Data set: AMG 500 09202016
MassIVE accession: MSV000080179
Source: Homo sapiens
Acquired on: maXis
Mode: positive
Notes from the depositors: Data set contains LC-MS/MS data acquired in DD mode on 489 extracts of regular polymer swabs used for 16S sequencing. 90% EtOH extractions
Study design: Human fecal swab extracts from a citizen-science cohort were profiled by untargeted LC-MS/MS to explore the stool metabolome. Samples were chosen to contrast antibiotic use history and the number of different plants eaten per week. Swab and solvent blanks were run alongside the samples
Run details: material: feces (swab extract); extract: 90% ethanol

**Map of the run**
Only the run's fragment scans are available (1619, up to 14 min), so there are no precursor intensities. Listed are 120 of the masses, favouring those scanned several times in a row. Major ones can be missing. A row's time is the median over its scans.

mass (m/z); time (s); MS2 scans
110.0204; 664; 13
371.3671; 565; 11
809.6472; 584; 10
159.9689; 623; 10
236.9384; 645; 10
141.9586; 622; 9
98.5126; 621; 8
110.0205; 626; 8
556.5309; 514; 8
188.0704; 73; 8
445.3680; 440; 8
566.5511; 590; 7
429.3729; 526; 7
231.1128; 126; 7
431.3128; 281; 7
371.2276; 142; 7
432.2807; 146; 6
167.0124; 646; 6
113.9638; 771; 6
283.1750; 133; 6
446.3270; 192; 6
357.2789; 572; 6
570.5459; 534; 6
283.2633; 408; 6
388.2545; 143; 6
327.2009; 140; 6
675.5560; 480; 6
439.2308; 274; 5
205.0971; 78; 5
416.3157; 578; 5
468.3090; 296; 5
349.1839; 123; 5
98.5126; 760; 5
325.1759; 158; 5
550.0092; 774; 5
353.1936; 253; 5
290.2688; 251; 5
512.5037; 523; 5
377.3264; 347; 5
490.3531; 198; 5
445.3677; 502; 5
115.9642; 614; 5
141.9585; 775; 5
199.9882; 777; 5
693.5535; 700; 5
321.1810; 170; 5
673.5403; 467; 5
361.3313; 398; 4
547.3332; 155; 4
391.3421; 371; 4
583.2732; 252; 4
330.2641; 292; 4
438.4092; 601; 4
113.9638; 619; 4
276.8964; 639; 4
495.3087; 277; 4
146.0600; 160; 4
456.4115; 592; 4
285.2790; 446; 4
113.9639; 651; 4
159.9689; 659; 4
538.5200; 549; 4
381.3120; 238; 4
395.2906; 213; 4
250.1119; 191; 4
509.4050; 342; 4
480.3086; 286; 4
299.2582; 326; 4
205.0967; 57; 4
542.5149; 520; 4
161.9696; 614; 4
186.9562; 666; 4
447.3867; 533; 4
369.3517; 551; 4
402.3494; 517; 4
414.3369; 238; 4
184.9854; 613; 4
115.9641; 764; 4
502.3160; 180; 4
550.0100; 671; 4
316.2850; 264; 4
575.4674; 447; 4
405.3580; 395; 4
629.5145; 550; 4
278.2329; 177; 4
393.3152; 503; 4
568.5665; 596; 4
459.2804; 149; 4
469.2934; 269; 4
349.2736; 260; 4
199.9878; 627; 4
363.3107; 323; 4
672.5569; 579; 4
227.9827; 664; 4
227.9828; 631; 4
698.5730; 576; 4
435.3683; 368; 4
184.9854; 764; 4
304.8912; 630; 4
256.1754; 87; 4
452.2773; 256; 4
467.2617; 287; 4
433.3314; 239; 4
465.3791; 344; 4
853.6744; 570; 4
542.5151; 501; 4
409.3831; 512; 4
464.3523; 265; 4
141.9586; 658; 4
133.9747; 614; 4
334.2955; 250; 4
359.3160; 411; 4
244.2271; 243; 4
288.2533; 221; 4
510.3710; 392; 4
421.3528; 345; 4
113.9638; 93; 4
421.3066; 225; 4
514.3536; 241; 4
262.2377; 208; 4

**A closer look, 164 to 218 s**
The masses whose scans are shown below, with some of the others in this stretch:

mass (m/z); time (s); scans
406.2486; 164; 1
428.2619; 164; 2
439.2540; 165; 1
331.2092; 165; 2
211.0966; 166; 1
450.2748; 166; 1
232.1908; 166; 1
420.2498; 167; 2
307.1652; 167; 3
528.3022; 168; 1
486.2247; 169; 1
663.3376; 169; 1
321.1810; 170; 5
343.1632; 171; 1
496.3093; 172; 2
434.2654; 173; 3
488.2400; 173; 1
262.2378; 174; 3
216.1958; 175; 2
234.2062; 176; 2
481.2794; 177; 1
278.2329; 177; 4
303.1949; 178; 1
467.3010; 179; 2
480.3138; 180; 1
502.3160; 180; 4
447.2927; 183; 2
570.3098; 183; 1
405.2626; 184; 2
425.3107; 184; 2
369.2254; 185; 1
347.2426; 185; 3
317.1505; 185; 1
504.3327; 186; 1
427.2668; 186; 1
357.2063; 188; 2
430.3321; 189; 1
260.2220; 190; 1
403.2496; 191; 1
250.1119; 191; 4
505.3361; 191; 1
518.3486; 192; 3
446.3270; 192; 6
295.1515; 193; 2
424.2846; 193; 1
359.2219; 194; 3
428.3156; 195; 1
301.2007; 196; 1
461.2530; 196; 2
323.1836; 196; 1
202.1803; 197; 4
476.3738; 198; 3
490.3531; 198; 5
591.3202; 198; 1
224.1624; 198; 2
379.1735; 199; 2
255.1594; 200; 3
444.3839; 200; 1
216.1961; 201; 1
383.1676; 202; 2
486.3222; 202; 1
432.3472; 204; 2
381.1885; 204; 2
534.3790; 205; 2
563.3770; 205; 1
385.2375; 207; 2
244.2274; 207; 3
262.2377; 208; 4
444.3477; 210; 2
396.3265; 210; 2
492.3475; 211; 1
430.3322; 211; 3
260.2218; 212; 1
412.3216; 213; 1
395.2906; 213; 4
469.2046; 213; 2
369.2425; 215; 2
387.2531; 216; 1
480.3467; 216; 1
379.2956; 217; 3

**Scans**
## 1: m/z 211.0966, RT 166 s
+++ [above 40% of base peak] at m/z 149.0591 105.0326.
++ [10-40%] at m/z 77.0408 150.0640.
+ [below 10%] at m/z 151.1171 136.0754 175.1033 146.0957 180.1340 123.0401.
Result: Best ion formula, uncertain: C11H15O4+. This ion alone may not settle the call. Confidence 0.55.
Peaks: 105.0326: C7H5O+; 149.0591: C9H9O2+ (loss of C2H6O2)

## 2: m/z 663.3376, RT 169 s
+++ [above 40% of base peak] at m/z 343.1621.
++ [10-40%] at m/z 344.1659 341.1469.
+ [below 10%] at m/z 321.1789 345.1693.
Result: Best ion formula, uncertain: C34H48N4NaO8+. Confidence 0.56.
Peaks: 341.1469: C17H22N2NaO4+

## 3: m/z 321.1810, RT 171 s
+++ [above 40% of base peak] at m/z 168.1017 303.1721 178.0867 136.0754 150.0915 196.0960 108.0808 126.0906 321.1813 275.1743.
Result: C17H25N2O4+; most likely C17H24N2O4 as [M+H]+. No structure assigned. Confidence 0.91.
Peaks: 108.0808: C7H10N+; 126.0906: C7H12NO+; 136.0754: C8H10NO+; 150.0915: C9H12NO+; 168.1017: C9H14NO2+; 178.0867: C10H12NO2+; 196.0960: C10H14NO3+; 275.1743: C16H23N2O2+ (loss of CH2O2); 321.1813: precursor

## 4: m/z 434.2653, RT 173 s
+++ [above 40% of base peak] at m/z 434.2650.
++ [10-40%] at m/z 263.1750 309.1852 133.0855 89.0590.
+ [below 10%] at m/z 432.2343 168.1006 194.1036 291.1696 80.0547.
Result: C23H36N3O5+; most likely C23H35N3O5 as [M+H]+. No structure assigned.

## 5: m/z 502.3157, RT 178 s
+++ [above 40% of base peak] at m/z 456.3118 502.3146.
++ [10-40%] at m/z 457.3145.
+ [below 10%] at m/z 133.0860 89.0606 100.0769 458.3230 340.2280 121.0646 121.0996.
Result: C29H44NO6+; most likely C29H43NO6 as [M+H]+. No structure assigned. Confidence 0.72.
Peaks: 456.3118: C28H42NO4+ (loss of CH2O2); 502.3146: precursor

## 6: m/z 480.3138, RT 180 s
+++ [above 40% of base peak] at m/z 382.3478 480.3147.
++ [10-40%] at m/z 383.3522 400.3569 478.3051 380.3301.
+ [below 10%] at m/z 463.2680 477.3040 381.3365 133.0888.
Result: C27H46NO4S+; most likely C27H45NO4S as [M+H]+. No structure assigned. Confidence 0.74. Class: Steroids and steroid derivatives.
Peaks: 380.3301: C27H42N+; 381.3365: C24H45O3+ (loss of C3HNOS); 382.3478: C27H44N+ (loss of H2O4S); 400.3569: C27H46NO+ (loss of SO3); 480.3147: precursor

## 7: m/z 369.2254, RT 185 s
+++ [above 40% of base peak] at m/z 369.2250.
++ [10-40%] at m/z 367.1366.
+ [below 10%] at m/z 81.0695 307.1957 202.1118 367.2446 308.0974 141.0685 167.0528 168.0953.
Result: Best ion formula, uncertain: C18H34NaO6+. This ion alone may not settle the call.

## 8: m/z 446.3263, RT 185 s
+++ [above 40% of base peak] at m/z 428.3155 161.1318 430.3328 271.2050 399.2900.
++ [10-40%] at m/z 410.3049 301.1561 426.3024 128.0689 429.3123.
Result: The ion is C27H44NO4+. Confidence 0.99.
Peaks: 161.1318: C12H17+; 271.2050: C19H27O+; 399.2900: C26H39O3+ (loss of CH5NO); 410.3049: C27H40NO2+ (loss of 2 H2O); 428.3155: C27H42NO3+ (loss of H2O)

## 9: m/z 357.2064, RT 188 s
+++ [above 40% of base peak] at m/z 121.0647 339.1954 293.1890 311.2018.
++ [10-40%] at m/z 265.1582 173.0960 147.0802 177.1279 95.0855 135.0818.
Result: The ion is C22H29O4+. Confidence 1.00. Class: Steroids and steroid derivatives.
Peaks: 95.0855: C7H11+; 121.0647: C8H9O+; 147.0802: C10H11O+; 173.0960: C12H13O+; 177.1279: C12H17O+; 265.1582: C19H21O+ (loss of C3H8O3); 293.1890: C21H25O+ (loss of CH2O2 + H2O); 339.1954: C22H27O3+ (loss of H2O)

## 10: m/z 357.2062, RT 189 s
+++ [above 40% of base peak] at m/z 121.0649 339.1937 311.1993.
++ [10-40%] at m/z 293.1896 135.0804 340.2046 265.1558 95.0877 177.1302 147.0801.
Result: C22H29O4+; most likely C22H28O4 as [M+H]+. No structure assigned. Confidence 0.93. Class: Steroids and steroid derivatives.
Candidates for C22H28O4 [M+H]+, with the chance of each: CC(C(=O)O)C1CCC2C3CCC4=CC(=O)C=CC4(C)C3C(=O)CC12C (8%); CC1CC2C3CCC4=CC(=O)C=CC4(C)C3CCC2(C)C1C(=O)C(=O)O (5%); CC(C(=O)O)C1CCC2C3CCC4=CC(=O)C=CC4(C)C3CC(=O)C12C (in silico) (5%); CC1CC2C3CCC4=CC(=O)C=CC4(C)C34OC4CC2(C)C1C(=O)CO (4%); none of these (78%)
Peaks: 121.0649: C8H9O+; 135.0804: C9H11O+; 147.0801: C10H11O+; 293.1896: C21H25O+ (loss of CH2O2 + H2O); 311.1993: C21H27O2+ (loss of CH2O2)

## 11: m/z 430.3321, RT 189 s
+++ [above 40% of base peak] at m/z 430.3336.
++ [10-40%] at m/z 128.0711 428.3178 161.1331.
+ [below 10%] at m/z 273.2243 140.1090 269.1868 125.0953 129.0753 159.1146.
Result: The ion is C27H44NO3+. Confidence 0.99.
Peaks: 125.0953: C8H13O+; 128.0711: C6H10NO2+; 161.1331: C12H17+; 430.3336: precursor

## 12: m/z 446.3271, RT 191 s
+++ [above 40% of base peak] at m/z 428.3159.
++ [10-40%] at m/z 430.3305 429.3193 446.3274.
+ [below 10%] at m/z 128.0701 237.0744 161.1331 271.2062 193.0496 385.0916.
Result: The ion is C27H44NO4+. Confidence 0.99. Class: Steroids and steroid derivatives.
Peaks: 128.0701: C6H10NO2+; 161.1331: C12H17+; 193.0496: C10H9O4+; 271.2062: C19H27O+; 428.3159: C27H42NO3+ (loss of H2O); 446.3274: precursor

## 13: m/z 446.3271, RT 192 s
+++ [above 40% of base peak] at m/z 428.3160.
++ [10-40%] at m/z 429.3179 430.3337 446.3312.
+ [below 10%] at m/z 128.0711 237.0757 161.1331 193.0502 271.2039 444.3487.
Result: The ion is C27H44NO4+. Confidence 1.00. Class: Steroids and steroid derivatives.
Peaks: 128.0711: C6H10NO2+; 161.1331: C12H17+; 193.0502: C10H9O4+; 428.3160: C27H42NO3+ (loss of H2O); 446.3312: precursor

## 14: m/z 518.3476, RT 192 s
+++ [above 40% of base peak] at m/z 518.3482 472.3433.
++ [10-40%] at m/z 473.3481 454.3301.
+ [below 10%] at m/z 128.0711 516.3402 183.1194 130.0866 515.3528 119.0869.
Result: The ion is C30H48NO6+. Confidence 0.92.
Peaks: 128.0711: C6H10NO2+; 130.0866: C6H12NO2+; 454.3301: C29H44NO3+ (loss of CH2O2 + H2O); 472.3433: C29H46NO4+ (loss of CH2O2); 518.3482: precursor

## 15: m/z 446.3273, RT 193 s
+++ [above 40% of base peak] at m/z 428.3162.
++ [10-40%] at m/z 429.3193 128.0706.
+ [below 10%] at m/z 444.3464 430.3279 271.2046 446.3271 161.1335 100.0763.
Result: The ion is C27H44NO4+. Confidence 1.00. Class: Steroids and steroid derivatives.
Peaks: 128.0706: C6H10NO2+; 428.3162: C27H42NO3+ (loss of H2O); 446.3271: precursor

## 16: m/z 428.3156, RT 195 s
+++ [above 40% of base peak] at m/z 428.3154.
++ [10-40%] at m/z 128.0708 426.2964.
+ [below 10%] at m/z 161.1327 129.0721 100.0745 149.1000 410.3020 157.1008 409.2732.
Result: Best ion formula, uncertain: C27H42NO3+.

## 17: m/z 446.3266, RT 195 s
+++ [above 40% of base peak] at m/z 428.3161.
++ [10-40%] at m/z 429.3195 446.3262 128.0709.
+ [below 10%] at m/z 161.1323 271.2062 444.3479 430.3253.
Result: The ion is C27H44NO4+. Confidence 1.00. Class: Steroids and steroid derivatives.
Peaks: 128.0709: C6H10NO2+; 161.1323: C12H17+; 271.2062: C19H27O+; 428.3161: C27H42NO3+ (loss of H2O); 446.3262: precursor

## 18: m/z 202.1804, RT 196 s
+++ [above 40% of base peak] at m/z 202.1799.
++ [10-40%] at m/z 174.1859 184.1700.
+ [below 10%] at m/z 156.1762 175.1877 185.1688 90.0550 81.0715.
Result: C11H24NO2+; most likely C11H23NO2 as [M+H]+. No structure assigned. Confidence 0.97.
Candidates for C11H23NO2 [M+H]+, with the chance of each: CCCCCCCCN(C=O)CCO (in silico) (18%); none of these (82%)
Peaks: 174.1859: C10H24NO+ (loss of CO); 184.1700: C11H22NO+ (loss of H2O); 202.1799: precursor

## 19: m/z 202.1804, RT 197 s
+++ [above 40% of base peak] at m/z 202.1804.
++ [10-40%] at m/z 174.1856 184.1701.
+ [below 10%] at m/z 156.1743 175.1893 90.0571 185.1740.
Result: C11H24NO2+; most likely C11H23NO2 as [M+H]+. No structure assigned. Confidence 0.97.
Candidates for C11H23NO2 [M+H]+, with the chance of each: CCCCCCCCN(C=O)CCO (in silico) (18%); none of these (82%)
Peaks: 156.1743: C10H22N+ (loss of CH2O2); 174.1856: C10H24NO+ (loss of CO); 184.1701: C11H22NO+ (loss of H2O); 202.1804: precursor

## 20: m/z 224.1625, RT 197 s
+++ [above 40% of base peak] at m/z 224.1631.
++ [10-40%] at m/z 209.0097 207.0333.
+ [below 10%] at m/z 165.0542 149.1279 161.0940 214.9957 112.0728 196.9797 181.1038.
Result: Appears at about the same time as scan 18, and the two masses fit one molecule, C11H23NO2, as [M+H]+ there and [M+Na]+ here. The ion is then C11H23NNaO2+.

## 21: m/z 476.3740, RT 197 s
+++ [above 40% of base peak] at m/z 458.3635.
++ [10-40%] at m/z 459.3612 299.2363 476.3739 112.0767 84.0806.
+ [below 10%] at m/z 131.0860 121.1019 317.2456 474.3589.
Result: The ion is C29H50NO4+. Confidence 0.94.
Peaks: 84.0806: C5H10N+; 121.1019: C9H13+; 131.0860: C10H11+; 299.2363: C21H31O+; 458.3635: C29H48NO3+ (loss of H2O); 476.3739: precursor

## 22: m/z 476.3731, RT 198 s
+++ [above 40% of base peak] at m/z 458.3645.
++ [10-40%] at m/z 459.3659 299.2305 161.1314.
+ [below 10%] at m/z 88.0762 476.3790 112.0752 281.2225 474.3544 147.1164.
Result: The ion is C29H50NO4+.

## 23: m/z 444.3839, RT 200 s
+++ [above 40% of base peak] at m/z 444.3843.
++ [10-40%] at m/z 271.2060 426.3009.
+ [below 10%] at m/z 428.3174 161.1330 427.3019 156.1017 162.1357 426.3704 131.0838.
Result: Best ion formula, uncertain: C29H50NO2+.

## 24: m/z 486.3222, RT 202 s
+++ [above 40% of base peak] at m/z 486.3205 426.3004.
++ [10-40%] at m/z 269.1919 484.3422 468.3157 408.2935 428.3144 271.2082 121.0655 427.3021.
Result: The ion is C29H44NO5+.

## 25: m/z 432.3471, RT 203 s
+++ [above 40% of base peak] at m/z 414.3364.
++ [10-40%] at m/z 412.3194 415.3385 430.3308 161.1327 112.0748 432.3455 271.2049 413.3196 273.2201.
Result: C27H46NO3+; most likely C27H45NO3 as [M+H]+. No structure assigned. Confidence 0.94. Class: Steroids and steroid derivatives.
Candidates for C27H45NO3 [M+H]+, with the chance of each: CC1CNC2C(C)C3C(CC4C5CCC6CC(O)CCC6(C)C5CCC43C)OC2(O)C1 (11%); CC1CNC2(CC1O)OC1CC3C4CCC5CC(O)CCC5(C)C4CCC3(C)C1C2C (6%); Peimine, CC1CCC2N(C1)CC1C3CC4C(CC(O)C5CC(O)CCC54C)C3CCC1C2(C)O (4%); none of these (79%)
Peaks: 112.0748: C6H10NO+; 161.1327: C12H17+; 271.2049: C19H27O+; 414.3364: C27H44NO2+ (loss of H2O); 432.3455: precursor

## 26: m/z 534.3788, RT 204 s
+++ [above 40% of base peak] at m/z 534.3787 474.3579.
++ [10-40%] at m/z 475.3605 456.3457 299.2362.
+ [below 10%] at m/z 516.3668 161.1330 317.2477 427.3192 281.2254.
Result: Best ion formula, uncertain: C31H52NO6+. Confidence 0.73.
Peaks: 161.1330: C12H17+; 281.2254: C21H29+; 299.2362: C21H31O+; 317.2477: C21H33O2+; 427.3192: C28H43O3+; 456.3457: C29H46NO3+ (loss of C2H6O3); 474.3579: C29H48NO4+ (loss of C2H4O2); 516.3668: C31H50NO5+ (loss of H2O); 534.3787: precursor

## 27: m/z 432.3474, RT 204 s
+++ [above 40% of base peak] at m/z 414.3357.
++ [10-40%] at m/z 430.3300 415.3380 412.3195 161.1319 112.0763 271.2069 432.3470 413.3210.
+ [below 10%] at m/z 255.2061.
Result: C27H46NO3+; most likely C27H45NO3 as [M+H]+. No structure assigned. Confidence 0.94. Class: Steroids and steroid derivatives.
Candidates for C27H45NO3 [M+H]+, with the chance of each: CC1CNC2C(C)C3C(CC4C5CCC6CC(O)CCC6(C)C5CCC43C)OC2(O)C1 (11%); CC1CNC2(CC1O)OC1CC3C4CCC5CC(O)CCC5(C)C4CCC3(C)C1C2C (6%); Peimine, CC1CCC2N(C1)CC1C3CC4C(CC(O)C5CC(O)CCC54C)C3CCC1C2(C)O (4%); none of these (79%)
Peaks: 112.0763: C6H10NO+; 161.1319: C12H17+; 414.3357: C27H44NO2+ (loss of H2O); 432.3470: precursor

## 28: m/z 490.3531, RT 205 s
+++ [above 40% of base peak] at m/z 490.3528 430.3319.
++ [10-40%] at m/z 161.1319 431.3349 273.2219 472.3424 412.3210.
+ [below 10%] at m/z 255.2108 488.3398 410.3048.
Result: The ion is C29H48NO5+. Confidence 1.00. Class: Steroids and steroid derivatives.
Peaks: 161.1319: C12H17+; 255.2108: C19H27+; 273.2219: C19H29O+; 410.3048: C27H40NO2+; 412.3210: C27H42NO2+ (loss of C2H6O3); 430.3319: C27H44NO3+ (loss of C2H4O2); 472.3424: C29H46NO4+ (loss of H2O); 490.3528: precursor

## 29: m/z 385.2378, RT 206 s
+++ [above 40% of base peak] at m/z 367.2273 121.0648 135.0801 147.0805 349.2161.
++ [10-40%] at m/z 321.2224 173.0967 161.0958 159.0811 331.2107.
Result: C24H33O4+; most likely C24H32O4 as [M+H]+. No structure assigned. Confidence 0.92.
Candidates for C24H32O4 [M+H]+, with the chance of each: CC(CCC(=O)O)C1CCC2C3CCC4=CC(=O)C=CC4(C)C3CC(=O)C12C (29%); CC12C=CC(=O)C=C1CCC1C2CCC2(C)C1C1CCC1C2(O)CCC(=O)O (7%); none of these (64%)
Peaks: 121.0648: C8H9O+; 135.0801: C9H11O+; 147.0805: C10H11O+; 159.0811: C11H11O+; 161.0958: C11H13O+; 173.0967: C12H13O+; 349.2161: C24H29O2+ (loss of 2 H2O); 367.2273: C24H31O3+ (loss of H2O)

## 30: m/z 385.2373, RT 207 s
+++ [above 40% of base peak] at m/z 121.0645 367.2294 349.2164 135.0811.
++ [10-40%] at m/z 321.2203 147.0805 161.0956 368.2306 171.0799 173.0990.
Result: C24H33O4+; most likely C24H32O4 as [M+H]+. No structure assigned. Confidence 0.91.
Candidates for C24H32O4 [M+H]+, with the chance of each: CC(CCC(=O)O)C1CCC2C3CCC4=CC(=O)C=CC4(C)C3CC(=O)C12C (29%); CC12C=CC(=O)C=C1CCC1C2CCC2(C)C1C1CCC1C2(O)CCC(=O)O (7%); none of these (64%)
Peaks: 121.0645: C8H9O+; 135.0811: C9H11O+; 147.0805: C10H11O+; 161.0956: C11H13O+; 171.0799: C12H11O+; 321.2203: C23H29O+ (loss of CH2O2 + H2O); 349.2164: C24H29O2+ (loss of 2 H2O)

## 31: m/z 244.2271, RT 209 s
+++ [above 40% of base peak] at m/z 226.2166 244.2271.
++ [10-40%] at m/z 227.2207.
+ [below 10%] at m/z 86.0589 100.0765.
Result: C14H30NO2+; most likely C14H29NO2 as [M+H]+. No structure assigned. Confidence 0.95.
Peaks: 226.2166: C14H28NO+ (loss of H2O); 244.2271: precursor

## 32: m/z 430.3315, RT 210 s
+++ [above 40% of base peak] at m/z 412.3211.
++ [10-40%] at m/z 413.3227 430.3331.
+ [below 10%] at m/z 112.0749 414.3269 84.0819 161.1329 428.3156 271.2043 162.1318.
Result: C27H44NO3+; most likely C27H43NO3 as [M+H]+. No structure assigned. Confidence 0.97. Class: Steroids and steroid derivatives.
Candidates for C27H43NO3 [M+H]+, with the chance of each: CC1CNC2C(C)C3C(CC4C5CCC6CC(=O)CCC6(C)C5CCC43C)OC2(O)C1 (in silico) (10%); CC1CNC2C(C)C3CCC4C5CCC6CC(O)CCC6(C)C5CC4(C)C3OC23OC13 (4%); CC1CNC2(OC3CC4C5CCC6CC(=O)CCC6(C)C5CCC4(C)C3C2C)C(O)C1 (in silico) (3%); none of these (83%)
Peaks: 112.0749: C6H10NO+; 161.1329: C12H17+; 412.3211: C27H42NO2+ (loss of H2O); 430.3331: precursor

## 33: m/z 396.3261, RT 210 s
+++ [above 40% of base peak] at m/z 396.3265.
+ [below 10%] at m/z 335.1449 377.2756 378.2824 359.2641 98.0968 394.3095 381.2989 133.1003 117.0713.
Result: Low-mass fragments fit 98.0968 C6H12N+. No formula scored well. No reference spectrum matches.

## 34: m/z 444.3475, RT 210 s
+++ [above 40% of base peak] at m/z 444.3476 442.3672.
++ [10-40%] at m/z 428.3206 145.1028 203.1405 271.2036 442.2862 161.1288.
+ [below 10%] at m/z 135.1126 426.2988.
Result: Best ion formula, uncertain: C28H46NO3+.

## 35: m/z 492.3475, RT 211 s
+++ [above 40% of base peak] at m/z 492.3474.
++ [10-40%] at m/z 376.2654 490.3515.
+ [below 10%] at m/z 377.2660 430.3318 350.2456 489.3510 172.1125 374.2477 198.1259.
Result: Low-mass fragments fit 172.1125 C12H14N+. No formula scored well. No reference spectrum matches.

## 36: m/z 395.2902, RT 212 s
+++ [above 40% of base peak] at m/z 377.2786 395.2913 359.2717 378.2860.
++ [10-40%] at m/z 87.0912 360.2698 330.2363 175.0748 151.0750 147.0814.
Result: Best ion formula, uncertain: C22H39N2O4+. Confidence 0.83.
Peaks: 87.0912: C4H11N2+; 151.0750: C9H11O2+; 175.0748: C11H11O2+; 377.2786: C22H37N2O3+ (loss of H2O); 395.2913: precursor

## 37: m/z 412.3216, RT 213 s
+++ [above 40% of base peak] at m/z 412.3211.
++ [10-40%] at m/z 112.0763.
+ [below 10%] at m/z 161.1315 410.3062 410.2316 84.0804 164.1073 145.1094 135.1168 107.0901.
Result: The ion is C27H42NO2+.

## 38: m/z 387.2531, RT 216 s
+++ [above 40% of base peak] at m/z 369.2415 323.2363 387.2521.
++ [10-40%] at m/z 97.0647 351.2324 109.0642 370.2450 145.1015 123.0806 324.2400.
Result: C24H35O4+; most likely C24H34O4 as [M+H]+. No structure assigned. Confidence 0.94. Class: Steroids and steroid derivatives.
Candidates for C24H34O4 [M+H]+, with the chance of each: 3,12-Dioxochol-4-en-24-oic Acid, CC(CCC(=O)O)C1CCC2C3CCC4=CC(=O)CCC4(C)C3CC(=O)C12C (40%); CC12CCC(=O)C=C1CCC1C2CCC2(C)C1C1CCC1C2(O)CCC(=O)O (3%); none of these (57%)
Peaks: 97.0647: C6H9O+; 109.0642: C7H9O+; 123.0806: C8H11O+; 145.1015: C11H13+; 323.2363: C23H31O+ (loss of CH2O2 + H2O); 351.2324: C24H31O2+ (loss of 2 H2O); 369.2415: C24H33O3+ (loss of H2O); 387.2521: precursor

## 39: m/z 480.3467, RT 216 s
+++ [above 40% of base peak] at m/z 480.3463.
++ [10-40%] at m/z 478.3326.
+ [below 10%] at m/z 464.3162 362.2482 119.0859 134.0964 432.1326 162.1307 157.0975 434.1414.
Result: Low-mass fragments fit 157.0975 C7H13N2O2+, 134.0964 C9H12N+, 119.0859 C9H11+. Candidate ion formulas, none certain: C31H46NO3+ 0.23. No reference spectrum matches.

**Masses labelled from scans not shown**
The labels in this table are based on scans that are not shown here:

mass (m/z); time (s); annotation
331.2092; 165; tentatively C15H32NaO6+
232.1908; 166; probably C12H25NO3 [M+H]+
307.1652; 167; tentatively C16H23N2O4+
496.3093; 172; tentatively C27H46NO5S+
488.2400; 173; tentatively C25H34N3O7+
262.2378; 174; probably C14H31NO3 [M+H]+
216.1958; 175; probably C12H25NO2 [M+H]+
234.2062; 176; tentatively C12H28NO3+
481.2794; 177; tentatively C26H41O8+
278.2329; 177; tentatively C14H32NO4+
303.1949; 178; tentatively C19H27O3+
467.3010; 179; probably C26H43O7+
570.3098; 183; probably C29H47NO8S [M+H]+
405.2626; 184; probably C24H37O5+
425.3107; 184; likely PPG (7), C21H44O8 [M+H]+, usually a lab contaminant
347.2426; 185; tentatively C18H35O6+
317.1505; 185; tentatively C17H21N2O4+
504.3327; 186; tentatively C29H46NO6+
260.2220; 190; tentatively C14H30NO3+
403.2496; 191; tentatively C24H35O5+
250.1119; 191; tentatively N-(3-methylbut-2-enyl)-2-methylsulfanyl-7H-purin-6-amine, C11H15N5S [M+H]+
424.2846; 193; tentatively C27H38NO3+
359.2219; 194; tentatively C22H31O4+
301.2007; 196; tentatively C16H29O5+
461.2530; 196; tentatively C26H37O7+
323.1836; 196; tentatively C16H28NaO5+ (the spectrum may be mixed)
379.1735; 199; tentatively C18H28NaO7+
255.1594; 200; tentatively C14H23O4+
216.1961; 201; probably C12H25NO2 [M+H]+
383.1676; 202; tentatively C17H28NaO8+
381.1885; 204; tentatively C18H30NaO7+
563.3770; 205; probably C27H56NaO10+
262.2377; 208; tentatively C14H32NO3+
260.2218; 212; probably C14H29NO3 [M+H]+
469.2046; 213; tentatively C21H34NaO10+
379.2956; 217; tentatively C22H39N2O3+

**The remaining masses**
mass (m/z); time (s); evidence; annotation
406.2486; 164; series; probably a PEG-type polymer or detergent, in a series 44.026 Da apart in neutral mass
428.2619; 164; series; probably a PEG-type polymer or detergent, in a series 44.026 Da apart in neutral mass
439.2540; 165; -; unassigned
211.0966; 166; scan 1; tentatively C11H15O4+
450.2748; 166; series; probably a PEG-type polymer or detergent, in a series 44.026 Da apart in neutral mass
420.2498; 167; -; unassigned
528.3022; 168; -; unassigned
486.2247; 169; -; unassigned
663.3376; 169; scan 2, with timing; probably [2M+Na]+ of the molecule that gives 321.1810 (C17H24N2O4)
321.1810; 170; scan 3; probably C17H24N2O4 [M+H]+
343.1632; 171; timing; probably [M+Na]+ of the molecule that gives 321.1810 (C17H24N2O4)
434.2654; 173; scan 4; probably C23H35N3O5 [M+H]+
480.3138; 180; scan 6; probably C27H45NO4S [M+H]+
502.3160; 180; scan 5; probably C29H43NO6 [M+H]+
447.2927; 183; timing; probably [M+Na]+ of the molecule that gives 425.3107 (likely PPG (7)), usually a lab contaminant
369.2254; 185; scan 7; tentatively C18H34NaO6+
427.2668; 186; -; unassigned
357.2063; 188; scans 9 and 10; probably C22H28O4 [M+H]+
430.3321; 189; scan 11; C27H44NO3+
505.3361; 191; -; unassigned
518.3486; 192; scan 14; C30H48NO6+
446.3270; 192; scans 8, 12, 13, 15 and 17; C27H44NO4+
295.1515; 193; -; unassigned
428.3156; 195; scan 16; tentatively C27H42NO3+
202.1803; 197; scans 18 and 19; probably C11H23NO2 [M+H]+
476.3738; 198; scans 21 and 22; C29H50NO4+
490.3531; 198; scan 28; C29H48NO5+
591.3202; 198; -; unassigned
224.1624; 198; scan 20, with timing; probably [M+Na]+ of the molecule that gives 202.1803 (C11H23NO2)
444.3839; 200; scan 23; tentatively C29H50NO2+
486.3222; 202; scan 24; probably C29H44NO5+
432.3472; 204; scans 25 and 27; probably C27H45NO3 [M+H]+
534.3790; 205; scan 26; tentatively C31H52NO6+
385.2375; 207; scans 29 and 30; probably C24H32O4 [M+H]+
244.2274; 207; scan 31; probably C14H29NO2 [M+H]+
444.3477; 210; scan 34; tentatively C28H46NO3+
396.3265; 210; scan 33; unassigned
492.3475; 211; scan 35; unassigned
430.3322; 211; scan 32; probably C27H43NO3 [M+H]+
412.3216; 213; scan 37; probably C27H42NO2+
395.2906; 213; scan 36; tentatively C22H39N2O4+
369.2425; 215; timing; probably [M+H-H2O]+ of the molecule that gives 387.2531 (C24H34O4)
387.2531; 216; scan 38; probably C24H34O4 [M+H]+
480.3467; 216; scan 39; unassigned

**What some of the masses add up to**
- At 170 s, 3 masses probably come from one molecule, C17H24N2O4: 321.1810 [M+H]+, 343.1632 [M+Na]+ and 663.3376 [2M+Na]+.
- At 184 s, 2 masses probably come from one molecule, likely PPG (7) (C21H44O8), usually a lab contaminant: 425.3107 [M+H]+ and 447.2927 [M+Na]+.
- At 197 s, 2 masses probably come from one molecule, C11H23NO2: 202.1803 [M+H]+ and 224.1624 [M+Na]+.
- At 216 s, 2 masses probably come from one molecule, C24H34O4: 387.2531 [M+H]+ and 369.2425 [M+H-H2O]+.